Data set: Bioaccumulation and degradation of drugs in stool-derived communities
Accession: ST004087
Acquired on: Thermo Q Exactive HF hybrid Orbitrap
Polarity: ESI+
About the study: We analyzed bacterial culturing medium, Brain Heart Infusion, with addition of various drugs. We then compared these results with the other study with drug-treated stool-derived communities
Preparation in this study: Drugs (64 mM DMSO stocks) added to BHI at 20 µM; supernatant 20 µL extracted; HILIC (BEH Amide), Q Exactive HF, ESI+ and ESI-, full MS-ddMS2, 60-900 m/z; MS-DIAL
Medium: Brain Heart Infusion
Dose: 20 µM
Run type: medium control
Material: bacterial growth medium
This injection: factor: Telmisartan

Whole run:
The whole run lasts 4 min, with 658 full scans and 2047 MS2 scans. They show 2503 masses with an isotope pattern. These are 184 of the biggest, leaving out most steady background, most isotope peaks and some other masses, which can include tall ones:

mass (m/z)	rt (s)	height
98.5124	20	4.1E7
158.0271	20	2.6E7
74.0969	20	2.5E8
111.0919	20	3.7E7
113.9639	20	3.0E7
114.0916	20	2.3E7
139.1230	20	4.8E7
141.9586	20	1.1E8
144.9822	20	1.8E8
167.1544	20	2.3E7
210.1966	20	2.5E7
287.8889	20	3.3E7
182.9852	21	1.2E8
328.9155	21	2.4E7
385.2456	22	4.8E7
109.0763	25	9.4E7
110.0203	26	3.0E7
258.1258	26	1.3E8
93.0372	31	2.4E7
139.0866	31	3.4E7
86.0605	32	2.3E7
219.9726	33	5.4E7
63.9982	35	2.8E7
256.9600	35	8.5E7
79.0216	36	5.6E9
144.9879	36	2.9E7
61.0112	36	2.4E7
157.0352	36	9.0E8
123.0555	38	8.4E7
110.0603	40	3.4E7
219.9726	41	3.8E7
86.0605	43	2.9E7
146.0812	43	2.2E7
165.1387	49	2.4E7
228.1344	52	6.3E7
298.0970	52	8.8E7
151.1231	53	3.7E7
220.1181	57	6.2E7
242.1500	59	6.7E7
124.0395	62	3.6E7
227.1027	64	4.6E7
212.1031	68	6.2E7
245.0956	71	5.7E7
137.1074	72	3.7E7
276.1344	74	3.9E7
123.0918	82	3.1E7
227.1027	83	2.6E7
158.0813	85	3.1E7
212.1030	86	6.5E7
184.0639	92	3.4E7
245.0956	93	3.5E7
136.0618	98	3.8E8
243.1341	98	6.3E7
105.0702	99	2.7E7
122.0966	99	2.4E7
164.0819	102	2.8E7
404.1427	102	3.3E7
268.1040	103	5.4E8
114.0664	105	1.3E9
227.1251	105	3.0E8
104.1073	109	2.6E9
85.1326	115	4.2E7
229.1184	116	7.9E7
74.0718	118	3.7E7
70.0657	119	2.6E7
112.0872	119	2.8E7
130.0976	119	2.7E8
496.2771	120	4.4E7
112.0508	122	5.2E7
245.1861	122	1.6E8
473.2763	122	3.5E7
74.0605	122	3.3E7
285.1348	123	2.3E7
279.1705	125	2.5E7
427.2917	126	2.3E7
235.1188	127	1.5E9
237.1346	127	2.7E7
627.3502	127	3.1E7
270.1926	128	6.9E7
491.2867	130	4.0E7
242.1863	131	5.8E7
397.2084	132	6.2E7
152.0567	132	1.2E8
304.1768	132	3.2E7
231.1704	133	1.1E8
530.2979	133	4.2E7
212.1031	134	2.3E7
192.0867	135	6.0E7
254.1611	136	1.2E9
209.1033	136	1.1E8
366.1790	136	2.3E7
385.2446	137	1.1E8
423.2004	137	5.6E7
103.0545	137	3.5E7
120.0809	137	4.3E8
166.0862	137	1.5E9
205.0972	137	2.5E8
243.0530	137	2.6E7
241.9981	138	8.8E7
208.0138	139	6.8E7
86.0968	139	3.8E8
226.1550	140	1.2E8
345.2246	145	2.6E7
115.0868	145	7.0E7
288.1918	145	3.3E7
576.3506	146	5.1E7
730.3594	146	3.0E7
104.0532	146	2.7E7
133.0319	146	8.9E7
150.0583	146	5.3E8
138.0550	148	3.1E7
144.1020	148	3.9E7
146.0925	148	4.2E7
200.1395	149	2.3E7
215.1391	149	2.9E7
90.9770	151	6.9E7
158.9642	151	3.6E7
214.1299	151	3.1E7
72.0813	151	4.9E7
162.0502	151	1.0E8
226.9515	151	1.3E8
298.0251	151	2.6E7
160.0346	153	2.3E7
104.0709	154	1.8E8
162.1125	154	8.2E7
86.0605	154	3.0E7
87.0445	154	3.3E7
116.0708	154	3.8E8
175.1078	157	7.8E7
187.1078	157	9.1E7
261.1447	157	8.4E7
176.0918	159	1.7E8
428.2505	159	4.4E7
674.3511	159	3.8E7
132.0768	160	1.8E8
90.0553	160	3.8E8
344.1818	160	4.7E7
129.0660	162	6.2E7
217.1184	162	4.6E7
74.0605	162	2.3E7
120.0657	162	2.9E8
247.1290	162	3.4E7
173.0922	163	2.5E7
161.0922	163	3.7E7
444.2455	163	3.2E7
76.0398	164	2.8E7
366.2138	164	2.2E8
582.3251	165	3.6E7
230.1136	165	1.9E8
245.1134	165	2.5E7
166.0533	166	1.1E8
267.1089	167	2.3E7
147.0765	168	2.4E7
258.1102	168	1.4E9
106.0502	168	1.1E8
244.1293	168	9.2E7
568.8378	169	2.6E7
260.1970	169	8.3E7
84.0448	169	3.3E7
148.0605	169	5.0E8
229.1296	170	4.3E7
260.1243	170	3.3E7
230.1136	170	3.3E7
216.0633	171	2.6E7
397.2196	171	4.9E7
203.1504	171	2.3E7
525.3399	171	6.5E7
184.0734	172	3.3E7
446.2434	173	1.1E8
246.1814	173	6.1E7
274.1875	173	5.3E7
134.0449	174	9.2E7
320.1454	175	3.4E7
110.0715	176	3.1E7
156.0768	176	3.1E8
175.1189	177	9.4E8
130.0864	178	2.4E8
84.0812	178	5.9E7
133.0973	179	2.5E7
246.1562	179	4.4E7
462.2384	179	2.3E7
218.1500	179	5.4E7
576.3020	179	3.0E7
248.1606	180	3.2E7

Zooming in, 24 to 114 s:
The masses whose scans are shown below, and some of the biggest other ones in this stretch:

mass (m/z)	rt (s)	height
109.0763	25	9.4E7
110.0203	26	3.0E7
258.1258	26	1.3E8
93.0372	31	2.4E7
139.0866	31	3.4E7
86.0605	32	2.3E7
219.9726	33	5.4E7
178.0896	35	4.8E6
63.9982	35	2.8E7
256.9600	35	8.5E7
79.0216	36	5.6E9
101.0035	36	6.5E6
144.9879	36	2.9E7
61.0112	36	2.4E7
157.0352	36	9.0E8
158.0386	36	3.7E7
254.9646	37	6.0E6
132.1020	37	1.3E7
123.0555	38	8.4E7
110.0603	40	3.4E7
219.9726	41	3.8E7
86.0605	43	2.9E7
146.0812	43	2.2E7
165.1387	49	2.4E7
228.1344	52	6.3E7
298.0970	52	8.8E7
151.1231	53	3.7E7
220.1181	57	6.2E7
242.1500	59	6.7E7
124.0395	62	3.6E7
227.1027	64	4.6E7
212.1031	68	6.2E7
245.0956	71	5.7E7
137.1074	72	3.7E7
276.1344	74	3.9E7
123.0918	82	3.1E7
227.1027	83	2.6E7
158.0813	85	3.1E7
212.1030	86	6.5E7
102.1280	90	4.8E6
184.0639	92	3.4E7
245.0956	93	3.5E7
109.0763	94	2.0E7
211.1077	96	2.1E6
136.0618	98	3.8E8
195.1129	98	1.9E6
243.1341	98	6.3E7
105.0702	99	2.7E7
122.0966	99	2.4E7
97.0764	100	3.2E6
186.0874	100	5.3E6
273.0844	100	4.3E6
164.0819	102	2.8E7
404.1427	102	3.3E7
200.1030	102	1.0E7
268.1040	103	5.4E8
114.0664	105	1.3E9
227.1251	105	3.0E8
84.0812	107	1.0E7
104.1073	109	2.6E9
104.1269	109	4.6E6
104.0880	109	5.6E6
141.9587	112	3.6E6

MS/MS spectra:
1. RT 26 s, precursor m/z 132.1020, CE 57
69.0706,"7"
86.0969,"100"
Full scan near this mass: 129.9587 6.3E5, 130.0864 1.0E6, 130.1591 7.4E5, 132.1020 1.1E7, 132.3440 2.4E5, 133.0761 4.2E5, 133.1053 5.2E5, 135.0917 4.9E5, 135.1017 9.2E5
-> Ion C6H14NO2+, likely [M+H]+ of C6H13NO2; structure open. Confidence 0.85. Class: Carboxylic acids and derivatives.
Candidates for C6H13NO2 [M+H]+, with the chance of each:
- Leucine, CC(C)CC(N)C(=O)O, p=34%
- Isoleucine, CCC(C)C(N)C(=O)O, p=10%
- Norleucine, CCCCC(N)C(=O)O, p=3%
- not listed, p=53%
Fragment ions:
- m/z 69.0706 C5H9+ (CH5NO2 lost)
- m/z 86.0969 C5H12N+ (CH2O2 lost)

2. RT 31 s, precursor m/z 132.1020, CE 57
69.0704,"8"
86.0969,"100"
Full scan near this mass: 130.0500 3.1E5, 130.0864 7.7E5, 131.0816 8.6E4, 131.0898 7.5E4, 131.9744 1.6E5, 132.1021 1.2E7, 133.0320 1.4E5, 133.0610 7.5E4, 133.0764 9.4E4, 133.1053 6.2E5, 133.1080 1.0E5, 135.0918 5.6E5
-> Ion C6H14NO2+, likely [M+H]+ of C6H13NO2; structure open. Confidence 0.83. Class: Carboxylic acids and derivatives.
Candidates for C6H13NO2 [M+H]+, with the chance of each:
- Norleucine, CCCCC(N)C(=O)O, p=29%
- Leucine, CC(C)CC(N)C(=O)O, p=9%
- not listed, p=62%
Fragment ions:
- m/z 69.0704 C5H9+ (CH5NO2 lost)
- m/z 86.0969 C5H12N+ (CH2O2 lost)

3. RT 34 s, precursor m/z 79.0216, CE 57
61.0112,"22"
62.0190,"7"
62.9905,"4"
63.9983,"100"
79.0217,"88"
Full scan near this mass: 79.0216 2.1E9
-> C2H6OS, seen as [M+H]+; assigned to Dimethyl sulfoxide, C[S+](C)[O-]. Confidence 0.90.
Candidates for C2H6OS [M+H]+, with the chance of each:
- Dimethyl sulfoxide, C[S+](C)[O-], p=90%
- not listed, p=10%
Fragment ions:
- m/z 61.0112 C2H5S+ (H2O lost)
- m/z 79.0217 C2H7OS+ (precursor)

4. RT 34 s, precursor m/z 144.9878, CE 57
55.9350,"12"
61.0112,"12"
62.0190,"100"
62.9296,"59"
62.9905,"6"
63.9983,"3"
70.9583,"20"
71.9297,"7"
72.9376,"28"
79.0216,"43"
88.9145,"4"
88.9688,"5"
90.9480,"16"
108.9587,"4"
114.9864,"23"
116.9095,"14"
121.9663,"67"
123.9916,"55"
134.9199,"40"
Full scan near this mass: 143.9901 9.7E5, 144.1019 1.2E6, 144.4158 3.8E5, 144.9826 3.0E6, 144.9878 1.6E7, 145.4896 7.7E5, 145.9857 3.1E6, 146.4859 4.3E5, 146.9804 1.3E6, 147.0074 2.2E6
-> Reads as inorganic or metal-containing ion. Confidence 0.80.

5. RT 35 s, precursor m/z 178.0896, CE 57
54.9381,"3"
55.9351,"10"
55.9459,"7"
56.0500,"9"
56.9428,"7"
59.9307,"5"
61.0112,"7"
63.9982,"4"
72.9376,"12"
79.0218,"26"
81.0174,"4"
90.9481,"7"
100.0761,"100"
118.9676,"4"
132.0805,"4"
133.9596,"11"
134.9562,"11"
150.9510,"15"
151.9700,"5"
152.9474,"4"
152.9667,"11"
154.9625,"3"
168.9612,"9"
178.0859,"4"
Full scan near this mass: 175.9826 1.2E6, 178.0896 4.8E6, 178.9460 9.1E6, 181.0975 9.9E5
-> Ion C7H16NO2S+, likely [M+H]+ of C7H15NO2S; structure open. This scan alone may not settle the call. Confidence 0.90.
Fragment ions:
- m/z 56.0500 C3H6N+ (C4H10O2S lost)
- m/z 61.0112 C2H5S+ (C5H11NO2 lost)
- m/z 79.0218 C2H7OS+ (C5H9NO lost)
- m/z 100.0761 C5H10NO+ (C2H6OS lost)

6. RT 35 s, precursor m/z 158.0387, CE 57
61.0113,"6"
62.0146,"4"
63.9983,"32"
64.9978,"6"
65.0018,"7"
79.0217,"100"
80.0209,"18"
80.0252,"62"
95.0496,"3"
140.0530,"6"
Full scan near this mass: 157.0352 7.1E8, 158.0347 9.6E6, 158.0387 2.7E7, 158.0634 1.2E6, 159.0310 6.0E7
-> The ion is C4H13O2S2+. What was isolated is the M+1 isotope of that ion. Confidence 0.96.

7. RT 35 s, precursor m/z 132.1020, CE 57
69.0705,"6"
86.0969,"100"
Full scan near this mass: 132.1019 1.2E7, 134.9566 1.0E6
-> Tentatively Isoleucine, CCC(C)C(N)C(=O)O or a related isomer (C6H13NO2, [M+H]+). Confidence 0.53. Class: Carboxylic acids and derivatives.
Fragment ions:
- m/z 69.0705 C5H9+ (CH5NO2 lost)
- m/z 86.0969 C5H12N+ (CH2O2 lost)

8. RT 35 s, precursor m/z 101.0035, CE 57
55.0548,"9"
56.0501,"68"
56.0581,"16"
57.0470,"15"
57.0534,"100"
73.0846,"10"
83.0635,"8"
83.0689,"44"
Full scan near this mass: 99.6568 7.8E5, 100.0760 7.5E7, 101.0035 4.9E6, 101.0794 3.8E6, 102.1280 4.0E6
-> Appears at about the same time as scan 3, and the two masses fit one molecule, C2H6OS, as [M+H]+ there and [M+Na]+ here. So this ion is probably C2H6NaOS+.

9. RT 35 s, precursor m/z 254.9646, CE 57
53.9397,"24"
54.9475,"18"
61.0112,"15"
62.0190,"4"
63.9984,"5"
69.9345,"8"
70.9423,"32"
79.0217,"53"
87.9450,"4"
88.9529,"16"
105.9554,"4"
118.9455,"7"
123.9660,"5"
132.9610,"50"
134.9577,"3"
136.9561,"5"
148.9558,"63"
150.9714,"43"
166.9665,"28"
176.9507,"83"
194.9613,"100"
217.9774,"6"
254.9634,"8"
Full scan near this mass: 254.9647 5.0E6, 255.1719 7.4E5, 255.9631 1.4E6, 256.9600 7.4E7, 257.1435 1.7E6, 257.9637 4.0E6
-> Reads as inorganic or metal-containing ion. Confidence 0.80.

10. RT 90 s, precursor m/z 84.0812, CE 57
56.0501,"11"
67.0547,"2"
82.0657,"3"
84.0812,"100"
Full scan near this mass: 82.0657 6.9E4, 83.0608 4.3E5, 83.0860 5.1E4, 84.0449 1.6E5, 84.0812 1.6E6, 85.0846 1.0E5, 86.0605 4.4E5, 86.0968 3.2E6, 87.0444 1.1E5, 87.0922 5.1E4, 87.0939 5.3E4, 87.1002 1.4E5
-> The ion is C5H10N+. Confidence 1.00.
Candidates, with the chance of each:
- 1,2,3,6-Tetrahydropyridine, C1=CCNCC1 as [M+H]+, p=23%
- Pentanenitrile, CCCCC#N as [M+H]+, p=7%
- Prolinol, OCC1CCCN1 as [M+H-H2O]+, p=3%
- not listed, p=67%
Fragment ions:
- m/z 56.0501 C3H6N+ (C2H4 lost)
- m/z 67.0547 C5H7+ (NH3 lost)
- m/z 84.0812 C5H10N+ (precursor)

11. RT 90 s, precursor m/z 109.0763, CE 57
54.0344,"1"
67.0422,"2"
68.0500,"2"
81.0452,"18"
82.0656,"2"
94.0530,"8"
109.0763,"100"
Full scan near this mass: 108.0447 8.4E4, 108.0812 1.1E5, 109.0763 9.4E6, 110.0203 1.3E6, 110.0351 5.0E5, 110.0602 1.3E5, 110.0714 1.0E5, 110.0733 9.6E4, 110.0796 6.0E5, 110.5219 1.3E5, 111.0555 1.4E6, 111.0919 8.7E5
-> The ion is C6H9N2+. Confidence 1.00.
Fragment ions:
- m/z 54.0344 C3H4N+ (C3H5N lost)
- m/z 68.0500 C4H6N+ (C2H3N lost)
- m/z 81.0452 C4H5N2+ (C2H4 lost)
- m/z 82.0656 C5H8N+ (HCN lost)
- m/z 94.0530 C5H6N2+•
- m/z 109.0763 C6H9N2+ (precursor)

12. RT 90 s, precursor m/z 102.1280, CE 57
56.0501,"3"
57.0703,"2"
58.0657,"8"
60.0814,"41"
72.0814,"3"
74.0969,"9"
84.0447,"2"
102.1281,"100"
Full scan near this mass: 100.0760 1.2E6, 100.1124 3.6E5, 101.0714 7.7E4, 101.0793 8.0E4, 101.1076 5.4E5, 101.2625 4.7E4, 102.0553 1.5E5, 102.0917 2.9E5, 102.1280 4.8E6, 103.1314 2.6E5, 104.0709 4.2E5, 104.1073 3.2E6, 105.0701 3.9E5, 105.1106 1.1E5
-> The ion is C6H16N+. Confidence 1.00. Class: Organonitrogen compounds.
Fragment ions:
- m/z 57.0703 C4H9+ (C2H7N lost)
- m/z 58.0657 C3H8N+ (C3H8 lost)
- m/z 60.0814 C3H10N+ (C3H6 lost)
- m/z 72.0814 C4H10N+ (C2H6 lost)
- m/z 74.0969 C4H12N+ (C2H4 lost)
- m/z 102.1281 C6H16N+ (precursor)

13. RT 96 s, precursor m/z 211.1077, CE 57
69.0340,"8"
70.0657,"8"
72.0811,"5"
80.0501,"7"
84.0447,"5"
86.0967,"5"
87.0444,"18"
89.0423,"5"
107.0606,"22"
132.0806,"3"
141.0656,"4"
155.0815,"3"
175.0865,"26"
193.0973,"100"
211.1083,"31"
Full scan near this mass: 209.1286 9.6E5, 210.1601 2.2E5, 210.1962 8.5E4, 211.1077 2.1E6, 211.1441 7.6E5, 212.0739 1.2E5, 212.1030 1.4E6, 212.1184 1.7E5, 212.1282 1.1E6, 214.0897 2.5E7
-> The ion is C10H15N2O3+. Confidence 0.98.
Fragment ions:
- m/z 69.0340 C4H5O+ (C6H10N2O2 lost)
- m/z 70.0657 C4H8N+ (C6H7NO3 lost)
- m/z 72.0811 C4H10N+ (C6H5NO3 lost)
- m/z 80.0501 C5H6N+ (C5H9NO3 lost)
- m/z 84.0447 C4H6NO+ (C6H9NO2 lost)
- m/z 86.0967 C5H12N+ (C5H3NO3 lost)
- m/z 87.0444 C4H7O2+ (C6H8N2O lost)
- m/z 107.0606 C6H7N2+ (C4H8O3 lost)
- m/z 175.0865 C10H11N2O+ (2 H2O lost)
- m/z 193.0973 C10H13N2O2+ (H2O lost)
- m/z 211.1083 C10H15N2O3+ (precursor)

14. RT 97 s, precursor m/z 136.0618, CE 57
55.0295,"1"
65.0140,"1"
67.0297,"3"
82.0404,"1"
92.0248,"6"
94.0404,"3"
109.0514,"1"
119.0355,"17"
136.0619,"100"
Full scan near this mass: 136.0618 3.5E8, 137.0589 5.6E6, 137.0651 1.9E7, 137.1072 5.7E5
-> The ion is C5H6N5+. Confidence 1.00.
Fragment ions:
- m/z 55.0295 C2H3N2+ (C3H3N3 lost)
- m/z 65.0140 C3HN2+ (C2H5N3 lost)
- m/z 67.0297 C3H3N2+ (C2H3N3 lost)
- m/z 92.0248 C4H2N3+ (CH4N2 lost)
- m/z 94.0404 C4H4N3+ (CH2N2 lost)
- m/z 109.0514 C4H5N4+ (HCN lost)
- m/z 119.0355 C5H3N4+ (NH3 lost)
- m/z 136.0619 C5H6N5+ (precursor)

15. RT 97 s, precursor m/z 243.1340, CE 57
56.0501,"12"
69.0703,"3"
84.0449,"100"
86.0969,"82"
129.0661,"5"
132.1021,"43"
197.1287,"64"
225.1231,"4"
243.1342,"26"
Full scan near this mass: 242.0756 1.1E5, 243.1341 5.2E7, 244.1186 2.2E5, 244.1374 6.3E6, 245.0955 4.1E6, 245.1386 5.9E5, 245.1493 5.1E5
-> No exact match. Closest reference: Pyroglutamylvaline, CC(C)C(NC(=O)C1CCC(=O)N1)C(=O)O ([M+H]+ 229.1183), shifted by +14.0157 (+CH2). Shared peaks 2, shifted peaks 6. Ion C11H19N2O4+, neutral C11H18N2O4. Probably one more CH2 (methylated form or homolog); the site is not known. The link is tentative.
Fragment ions:
- m/z 56.0501 C3H6N+ (C8H13NO4 lost)
- m/z 69.0703 C5H9+ (C6H10N2O4 lost)
- m/z 84.0449 C4H6NO+ (C7H13NO3 lost)
- m/z 86.0969 C5H12N+ (C6H7NO4 lost)
- m/z 129.0661 C5H9N2O2+ (C6H10O2 lost)
- m/z 132.1021 C6H14NO2+ (C5H5NO2 lost)
- m/z 197.1287 C10H17N2O2+ (CH2O2 lost)
- m/z 225.1231 C11H17N2O3+ (H2O lost)
- m/z 243.1342 C11H19N2O4+ (precursor)

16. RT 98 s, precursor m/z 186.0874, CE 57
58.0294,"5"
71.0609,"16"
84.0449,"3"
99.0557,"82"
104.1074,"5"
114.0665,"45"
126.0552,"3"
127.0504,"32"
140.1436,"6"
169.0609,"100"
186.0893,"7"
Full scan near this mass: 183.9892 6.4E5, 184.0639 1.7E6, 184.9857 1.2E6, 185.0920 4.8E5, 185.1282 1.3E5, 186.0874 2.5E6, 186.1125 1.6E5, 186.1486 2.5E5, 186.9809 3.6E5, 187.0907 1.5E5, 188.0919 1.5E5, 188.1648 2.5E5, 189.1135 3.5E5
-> The ion is C7H12N3O3+. Confidence 0.99.
Candidates for C7H11N3O3 [M+H]+, with the chance of each:
- 2-(5-methyl-3,6-dioxopiperazin-2-yl)acetamide, CC1NC(=O)C(CC(N)=O)NC1=O, p=30%
- not listed, p=70%
Fragment ions:
- m/z 58.0294 C2H4NO+ (C5H8N2O2 lost)
- m/z 71.0609 C3H7N2+ (C4H5NO3 lost)
- m/z 99.0557 C4H7N2O+ (C3H5NO2 lost)
- m/z 114.0665 C4H8N3O+ (C3H4O2 lost)
- m/z 127.0504 C5H7N2O2+ (C2H5NO lost)
- m/z 169.0609 C7H9N2O3+ (NH3 lost)
- m/z 186.0893 C7H12N3O3+ (precursor)

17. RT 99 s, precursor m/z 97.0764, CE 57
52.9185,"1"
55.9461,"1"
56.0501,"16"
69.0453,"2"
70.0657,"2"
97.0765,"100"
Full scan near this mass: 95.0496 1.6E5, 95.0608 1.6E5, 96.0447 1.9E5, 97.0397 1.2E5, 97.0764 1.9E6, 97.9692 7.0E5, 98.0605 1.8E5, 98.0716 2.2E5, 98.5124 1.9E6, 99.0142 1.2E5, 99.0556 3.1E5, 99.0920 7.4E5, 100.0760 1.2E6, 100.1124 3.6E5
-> The ion is C5H9N2+. Confidence 1.00. Class: Azoles.
Fragment ions:
- m/z 56.0501 C3H6N+ (C2H3N lost)
- m/z 69.0453 C3H5N2+ (C2H4 lost)
- m/z 70.0657 C4H8N+ (HCN lost)
- m/z 97.0765 C5H9N2+ (precursor)

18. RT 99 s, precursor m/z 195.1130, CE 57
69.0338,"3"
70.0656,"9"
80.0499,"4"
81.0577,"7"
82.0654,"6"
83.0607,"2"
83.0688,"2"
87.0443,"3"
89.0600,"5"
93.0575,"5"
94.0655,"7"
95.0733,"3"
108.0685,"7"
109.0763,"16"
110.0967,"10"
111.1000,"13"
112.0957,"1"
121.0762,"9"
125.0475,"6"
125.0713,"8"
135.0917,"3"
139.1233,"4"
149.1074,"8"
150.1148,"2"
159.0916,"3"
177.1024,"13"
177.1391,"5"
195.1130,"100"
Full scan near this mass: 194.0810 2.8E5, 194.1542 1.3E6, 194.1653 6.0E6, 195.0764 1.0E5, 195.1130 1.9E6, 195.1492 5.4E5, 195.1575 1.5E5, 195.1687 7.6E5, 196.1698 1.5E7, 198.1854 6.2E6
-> The ion is C10H15N2O2+. Confidence 0.94.
Fragment ions:
- m/z 69.0338 C4H5O+ (C6H10N2O lost)
- m/z 70.0656 C4H8N+ (C6H7NO2 lost)
- m/z 80.0499 C5H6N+ (C5H9NO2 lost)
- m/z 82.0654 C5H8N+ (C5H7NO2 lost)
- m/z 87.0443 C4H7O2+ (C6H8N2 lost)
- m/z 93.0575 C6H7N+•
- m/z 94.0655 C6H8N+ (C4H7NO2 lost)
- m/z 108.0685 C6H8N2+•
- m/z 109.0763 C6H9N2+ (C4H6O2 lost)
- m/z 110.0967 C7H12N+ (C3H3NO2 lost)
- m/z 121.0762 C7H9N2+ (C3H6O2 lost)
- m/z 125.0475 C6H7NO2+•
- m/z 125.0713 C6H9N2O+ (C4H6O lost)
- m/z 135.0917 C8H11N2+ (C2H4O2 lost)
- m/z 139.1233 C8H15N2+ (C2O2 lost)
- m/z 149.1074 C9H13N2+ (CH2O2 lost)
- m/z 150.1148 C9H14N2+•
- m/z 159.0916 C10H11N2+ (2 H2O lost)
- m/z 177.1024 C10H13N2O+ (H2O lost)
- m/z 195.1130 C10H15N2O2+ (precursor)

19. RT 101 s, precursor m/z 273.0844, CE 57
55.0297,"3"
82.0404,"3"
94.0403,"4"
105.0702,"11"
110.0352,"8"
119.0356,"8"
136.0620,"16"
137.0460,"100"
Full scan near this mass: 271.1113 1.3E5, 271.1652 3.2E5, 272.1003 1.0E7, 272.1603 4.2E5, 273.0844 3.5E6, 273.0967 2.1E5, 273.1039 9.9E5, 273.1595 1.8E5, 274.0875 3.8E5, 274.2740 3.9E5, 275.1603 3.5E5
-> The ion is C10H9N8O2+. Confidence 0.98. Class: Imidazopyrimidines.
Fragment ions:
- m/z 110.0352 C4H4N3O+ (C6H5N5O lost)
- m/z 119.0356 C5H3N4+ (C5H6N4O2 lost)
- m/z 136.0620 C5H6N5+ (C5H3N3O2 lost)
- m/z 137.0460 C5H5N4O+ (C5H4N4O lost)

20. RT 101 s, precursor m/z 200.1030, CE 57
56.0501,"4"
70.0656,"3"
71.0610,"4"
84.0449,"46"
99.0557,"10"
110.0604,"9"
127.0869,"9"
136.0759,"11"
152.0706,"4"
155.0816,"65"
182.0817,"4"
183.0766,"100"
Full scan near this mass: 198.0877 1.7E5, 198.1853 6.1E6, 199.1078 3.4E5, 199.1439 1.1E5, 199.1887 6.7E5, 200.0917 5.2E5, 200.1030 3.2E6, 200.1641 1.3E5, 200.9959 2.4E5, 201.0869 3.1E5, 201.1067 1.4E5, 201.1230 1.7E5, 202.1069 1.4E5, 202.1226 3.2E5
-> The ion is C8H14N3O3+. Confidence 0.99. Class: Carboxylic acids and derivatives.
Candidates for C8H13N3O3 [M+H]+, with the chance of each:
- 3-[(2S,5S)-5-methyl-3,6-dioxopiperazin-2-yl]propanamide, CC1NC(=O)C(CCC(N)=O)NC1=O, p=27%
- not listed, p=73%
Fragment ions:
- m/z 56.0501 C3H6N+ (C5H8N2O3 lost)
- m/z 84.0449 C4H6NO+ (C4H8N2O2 lost)
- m/z 99.0557 C4H7N2O+ (C4H7NO2 lost)
- m/z 110.0604 C6H8NO+ (C2H6N2O2 lost)
- m/z 127.0869 C6H11N2O+ (C2H3NO2 lost)
- m/z 155.0816 C7H11N2O2+ (CH3NO lost)
- m/z 183.0766 C8H11N2O3+ (NH3 lost)

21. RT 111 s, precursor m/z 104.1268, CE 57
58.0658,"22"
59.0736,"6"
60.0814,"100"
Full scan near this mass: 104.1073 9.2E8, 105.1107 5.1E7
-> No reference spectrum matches. No confident formula. The spectrum may be mixed.

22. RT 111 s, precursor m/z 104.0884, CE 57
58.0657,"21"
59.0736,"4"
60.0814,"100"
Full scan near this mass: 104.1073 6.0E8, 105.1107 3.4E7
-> Tentative composition C5H12NO+. What was isolated is the M+2 isotope of that ion. Confidence 0.66. The spectrum may be mixed.

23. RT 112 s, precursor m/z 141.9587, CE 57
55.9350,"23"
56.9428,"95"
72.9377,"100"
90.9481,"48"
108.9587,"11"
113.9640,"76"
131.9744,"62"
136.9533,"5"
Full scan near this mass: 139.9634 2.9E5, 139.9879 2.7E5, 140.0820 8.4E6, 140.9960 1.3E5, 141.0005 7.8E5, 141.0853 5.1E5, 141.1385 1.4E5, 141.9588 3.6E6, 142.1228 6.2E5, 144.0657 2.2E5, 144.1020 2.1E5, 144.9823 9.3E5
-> Reads as inorganic or metal-containing ion. Confidence 0.80.

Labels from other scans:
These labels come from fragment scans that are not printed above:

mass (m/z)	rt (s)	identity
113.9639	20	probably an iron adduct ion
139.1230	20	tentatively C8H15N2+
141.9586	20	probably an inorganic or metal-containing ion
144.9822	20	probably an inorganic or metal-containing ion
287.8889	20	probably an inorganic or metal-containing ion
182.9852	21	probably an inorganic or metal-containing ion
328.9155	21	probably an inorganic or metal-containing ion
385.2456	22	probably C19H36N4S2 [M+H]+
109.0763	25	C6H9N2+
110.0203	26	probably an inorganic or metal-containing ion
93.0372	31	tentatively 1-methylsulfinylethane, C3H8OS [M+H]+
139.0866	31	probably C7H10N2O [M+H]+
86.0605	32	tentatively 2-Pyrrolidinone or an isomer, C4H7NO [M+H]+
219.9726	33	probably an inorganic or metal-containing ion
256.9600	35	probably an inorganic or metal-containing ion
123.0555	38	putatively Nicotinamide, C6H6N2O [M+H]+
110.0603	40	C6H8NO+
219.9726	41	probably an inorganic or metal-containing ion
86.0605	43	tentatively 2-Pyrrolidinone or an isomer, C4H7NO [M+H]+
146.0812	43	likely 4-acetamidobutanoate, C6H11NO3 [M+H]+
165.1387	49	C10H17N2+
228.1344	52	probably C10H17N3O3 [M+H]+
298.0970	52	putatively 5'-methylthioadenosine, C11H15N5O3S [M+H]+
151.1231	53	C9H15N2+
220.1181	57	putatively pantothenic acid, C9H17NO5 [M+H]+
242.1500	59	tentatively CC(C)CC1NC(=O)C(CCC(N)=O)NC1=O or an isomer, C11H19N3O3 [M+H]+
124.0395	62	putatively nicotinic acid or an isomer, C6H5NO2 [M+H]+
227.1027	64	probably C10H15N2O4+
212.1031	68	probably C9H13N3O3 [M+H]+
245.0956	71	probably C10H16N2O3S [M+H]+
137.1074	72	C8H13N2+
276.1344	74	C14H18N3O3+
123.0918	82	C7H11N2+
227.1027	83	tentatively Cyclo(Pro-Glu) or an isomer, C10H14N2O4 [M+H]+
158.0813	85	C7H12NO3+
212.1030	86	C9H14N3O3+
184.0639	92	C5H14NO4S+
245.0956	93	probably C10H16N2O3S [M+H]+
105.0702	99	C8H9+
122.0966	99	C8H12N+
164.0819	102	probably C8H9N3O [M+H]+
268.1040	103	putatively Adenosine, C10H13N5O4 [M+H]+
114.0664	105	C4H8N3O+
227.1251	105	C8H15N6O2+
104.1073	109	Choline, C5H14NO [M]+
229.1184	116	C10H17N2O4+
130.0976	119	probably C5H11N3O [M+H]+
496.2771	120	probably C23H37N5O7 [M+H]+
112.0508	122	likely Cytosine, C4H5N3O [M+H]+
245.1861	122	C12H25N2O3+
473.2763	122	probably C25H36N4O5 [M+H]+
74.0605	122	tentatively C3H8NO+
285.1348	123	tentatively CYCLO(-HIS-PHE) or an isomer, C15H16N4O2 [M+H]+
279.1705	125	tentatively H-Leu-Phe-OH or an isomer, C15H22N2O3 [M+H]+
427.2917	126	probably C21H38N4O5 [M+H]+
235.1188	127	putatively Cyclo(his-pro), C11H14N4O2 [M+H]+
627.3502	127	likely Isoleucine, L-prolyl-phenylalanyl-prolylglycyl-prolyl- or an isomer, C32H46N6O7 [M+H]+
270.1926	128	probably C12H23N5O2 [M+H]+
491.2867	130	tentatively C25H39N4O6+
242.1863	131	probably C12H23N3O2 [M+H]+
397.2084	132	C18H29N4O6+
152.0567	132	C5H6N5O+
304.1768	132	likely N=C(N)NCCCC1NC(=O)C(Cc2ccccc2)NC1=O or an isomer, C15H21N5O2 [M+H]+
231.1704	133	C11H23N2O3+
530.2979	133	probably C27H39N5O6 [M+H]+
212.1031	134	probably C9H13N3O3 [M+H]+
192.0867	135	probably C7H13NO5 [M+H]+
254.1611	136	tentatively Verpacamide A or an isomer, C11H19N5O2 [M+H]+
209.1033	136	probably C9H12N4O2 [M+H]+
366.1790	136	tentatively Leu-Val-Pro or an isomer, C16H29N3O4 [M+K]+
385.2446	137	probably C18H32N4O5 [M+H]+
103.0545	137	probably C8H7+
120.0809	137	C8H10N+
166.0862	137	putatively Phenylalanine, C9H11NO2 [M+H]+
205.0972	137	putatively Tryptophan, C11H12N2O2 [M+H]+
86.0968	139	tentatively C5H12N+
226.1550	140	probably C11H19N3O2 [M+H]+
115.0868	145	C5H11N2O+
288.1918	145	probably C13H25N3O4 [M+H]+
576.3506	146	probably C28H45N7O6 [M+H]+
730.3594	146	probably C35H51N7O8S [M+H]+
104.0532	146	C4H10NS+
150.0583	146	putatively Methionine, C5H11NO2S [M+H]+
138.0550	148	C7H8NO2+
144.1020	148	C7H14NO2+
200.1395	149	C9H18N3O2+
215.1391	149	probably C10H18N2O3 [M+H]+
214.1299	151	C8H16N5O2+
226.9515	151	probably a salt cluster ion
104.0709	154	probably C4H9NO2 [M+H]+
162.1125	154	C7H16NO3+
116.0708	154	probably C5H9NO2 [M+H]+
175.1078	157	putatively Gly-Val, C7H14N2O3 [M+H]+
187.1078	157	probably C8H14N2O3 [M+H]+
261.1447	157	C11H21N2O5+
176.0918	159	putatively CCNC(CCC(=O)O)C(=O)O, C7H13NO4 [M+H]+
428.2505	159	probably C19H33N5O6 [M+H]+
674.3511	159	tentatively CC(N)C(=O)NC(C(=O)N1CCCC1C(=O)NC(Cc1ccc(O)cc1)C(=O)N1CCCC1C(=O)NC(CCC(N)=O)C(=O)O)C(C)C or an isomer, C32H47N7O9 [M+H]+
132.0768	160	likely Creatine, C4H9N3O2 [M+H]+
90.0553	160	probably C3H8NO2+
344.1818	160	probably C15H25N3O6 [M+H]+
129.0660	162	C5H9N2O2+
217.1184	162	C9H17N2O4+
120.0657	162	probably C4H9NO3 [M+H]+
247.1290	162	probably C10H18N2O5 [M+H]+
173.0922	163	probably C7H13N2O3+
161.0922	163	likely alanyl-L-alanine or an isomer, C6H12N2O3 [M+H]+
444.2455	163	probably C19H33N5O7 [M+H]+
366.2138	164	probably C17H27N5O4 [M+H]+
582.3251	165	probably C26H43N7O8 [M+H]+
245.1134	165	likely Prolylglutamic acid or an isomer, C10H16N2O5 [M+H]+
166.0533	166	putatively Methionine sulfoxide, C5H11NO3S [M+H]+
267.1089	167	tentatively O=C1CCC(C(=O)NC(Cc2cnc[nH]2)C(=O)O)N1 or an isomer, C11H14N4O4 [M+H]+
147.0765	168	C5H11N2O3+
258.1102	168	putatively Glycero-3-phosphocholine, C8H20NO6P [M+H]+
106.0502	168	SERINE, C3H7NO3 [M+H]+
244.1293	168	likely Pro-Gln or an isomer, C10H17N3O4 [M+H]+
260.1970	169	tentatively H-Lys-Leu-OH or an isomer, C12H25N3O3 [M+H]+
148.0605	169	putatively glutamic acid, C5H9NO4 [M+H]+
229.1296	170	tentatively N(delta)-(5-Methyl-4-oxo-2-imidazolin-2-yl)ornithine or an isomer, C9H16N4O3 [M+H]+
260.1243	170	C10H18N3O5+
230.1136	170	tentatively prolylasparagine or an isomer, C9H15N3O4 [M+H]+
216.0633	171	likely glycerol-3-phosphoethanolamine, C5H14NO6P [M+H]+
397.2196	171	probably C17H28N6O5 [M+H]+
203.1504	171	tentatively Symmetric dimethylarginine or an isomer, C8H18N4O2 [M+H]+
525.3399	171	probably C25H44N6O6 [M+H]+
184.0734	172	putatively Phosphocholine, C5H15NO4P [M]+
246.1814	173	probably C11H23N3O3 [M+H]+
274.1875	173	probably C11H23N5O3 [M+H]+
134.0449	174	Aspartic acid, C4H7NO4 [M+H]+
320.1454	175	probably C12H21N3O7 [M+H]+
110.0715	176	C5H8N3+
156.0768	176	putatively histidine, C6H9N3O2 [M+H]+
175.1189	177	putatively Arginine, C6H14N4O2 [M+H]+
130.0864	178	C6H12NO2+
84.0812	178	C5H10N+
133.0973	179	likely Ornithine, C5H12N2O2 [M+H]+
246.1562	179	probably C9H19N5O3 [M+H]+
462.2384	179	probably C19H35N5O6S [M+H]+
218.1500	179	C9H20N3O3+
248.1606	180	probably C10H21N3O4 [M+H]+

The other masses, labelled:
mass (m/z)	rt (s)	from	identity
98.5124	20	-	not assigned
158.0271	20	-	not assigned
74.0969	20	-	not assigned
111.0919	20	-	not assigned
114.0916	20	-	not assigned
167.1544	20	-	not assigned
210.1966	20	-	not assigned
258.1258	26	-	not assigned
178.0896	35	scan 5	probably C7H15NO2S [M+H]+
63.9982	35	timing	probably an in-source fragment of the molecule that gives 79.0216 (Dimethyl sulfoxide), usually a lab contaminant
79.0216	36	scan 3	Dimethyl sulfoxide, C2H6OS [M+H]+, usually a lab contaminant
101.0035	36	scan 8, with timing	probably [M+Na]+ of the molecule that gives 79.0216 (Dimethyl sulfoxide), usually a lab contaminant
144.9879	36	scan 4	probably an inorganic or metal-containing ion
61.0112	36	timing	probably [M+H-H2O]+ of the molecule that gives 79.0216 (Dimethyl sulfoxide), usually a lab contaminant
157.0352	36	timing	probably [2M+H]+ of the molecule that gives 79.0216 (Dimethyl sulfoxide), usually a lab contaminant
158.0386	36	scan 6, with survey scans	probably an isotope peak of 157.0352
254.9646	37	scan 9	probably an inorganic or metal-containing ion
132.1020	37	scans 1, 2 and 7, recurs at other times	tentatively Isoleucine or an isomer, C6H13NO2 [M+H]+ (perhaps background, or a peak's tail)
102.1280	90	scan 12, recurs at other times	C6H16N+ (perhaps background, or a peak's tail)
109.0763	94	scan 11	C6H9N2+
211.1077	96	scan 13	C10H15N2O3+
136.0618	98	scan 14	C5H6N5+
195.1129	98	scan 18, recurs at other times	C10H15N2O2+ (perhaps background, or a peak's tail)
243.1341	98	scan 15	probably C11H18N2O4 [M+H]+
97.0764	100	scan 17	C5H9N2+
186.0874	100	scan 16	C7H12N3O3+
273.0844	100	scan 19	C10H9N8O2+
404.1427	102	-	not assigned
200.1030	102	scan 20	C8H14N3O3+
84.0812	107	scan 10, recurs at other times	C5H10N+ (perhaps background, or a peak's tail)
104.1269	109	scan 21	not assigned
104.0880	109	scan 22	perhaps an isotope peak of C5H12NO+
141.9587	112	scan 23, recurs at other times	probably an inorganic or metal-containing ion (perhaps background, or a peak's tail)
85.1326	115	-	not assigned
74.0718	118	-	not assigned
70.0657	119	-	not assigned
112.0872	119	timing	probably [M+H-H2O]+ of the molecule that gives 130.0976 (C5H11N3O)
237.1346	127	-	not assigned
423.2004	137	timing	probably [M+K]+ of the molecule that gives 385.2446 (C18H32N4O5)
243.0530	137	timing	probably [M+K]+ of the molecule that gives 205.0972 (putatively Tryptophan)
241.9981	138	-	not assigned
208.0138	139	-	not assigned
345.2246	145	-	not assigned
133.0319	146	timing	probably [M+H-NH3]+ of the molecule that gives 150.0583 (putatively Methionine)
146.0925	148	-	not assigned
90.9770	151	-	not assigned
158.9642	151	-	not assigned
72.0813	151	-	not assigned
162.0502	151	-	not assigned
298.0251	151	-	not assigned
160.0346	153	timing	probably [M+2Na-H]+ of the molecule that gives 116.0708 (C5H9NO2)
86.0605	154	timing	probably [M+H-H2O]+ of the molecule that gives 104.0709 (C4H9NO2)
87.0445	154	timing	probably [M+H-NH3]+ of the molecule that gives 104.0709 (C4H9NO2)
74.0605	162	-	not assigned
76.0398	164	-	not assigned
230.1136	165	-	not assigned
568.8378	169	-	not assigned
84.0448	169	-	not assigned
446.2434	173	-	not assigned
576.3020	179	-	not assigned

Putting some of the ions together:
- At 36 s, 5 masses probably come from one molecule, Dimethyl sulfoxide (C2H6OS), usually a lab contaminant: 79.0216 [M+H]+, 101.0035 [M+Na]+, 61.0112 [M+H-H2O]+, 157.0352 [2M+H]+ and 63.9982 fragment.
- At 119 s, 2 masses probably come from one molecule, C5H11N3O: 130.0976 [M+H]+ and 112.0872 [M+H-H2O]+.
- At 137 s, 2 masses probably come from one molecule, C18H32N4O5: 385.2446 [M+H]+ and 423.2004 [M+K]+.
- At 137 s, 2 masses probably come from one molecule, putatively Tryptophan (C11H12N2O2): 205.0972 [M+H]+ and 243.0530 [M+K]+.
- At 146 s, 2 masses probably come from one molecule, putatively Methionine (C5H11NO2S): 150.0583 [M+H]+ and 133.0319 [M+H-NH3]+.
- At 154 s, 3 masses probably come from one molecule, C4H9NO2: 104.0709 [M+H]+, 86.0605 [M+H-H2O]+ and 87.0445 [M+H-NH3]+.
- At 154 s, 2 masses probably come from one molecule, C5H9NO2: 116.0708 [M+H]+ and 160.0346 [M+2Na-H]+.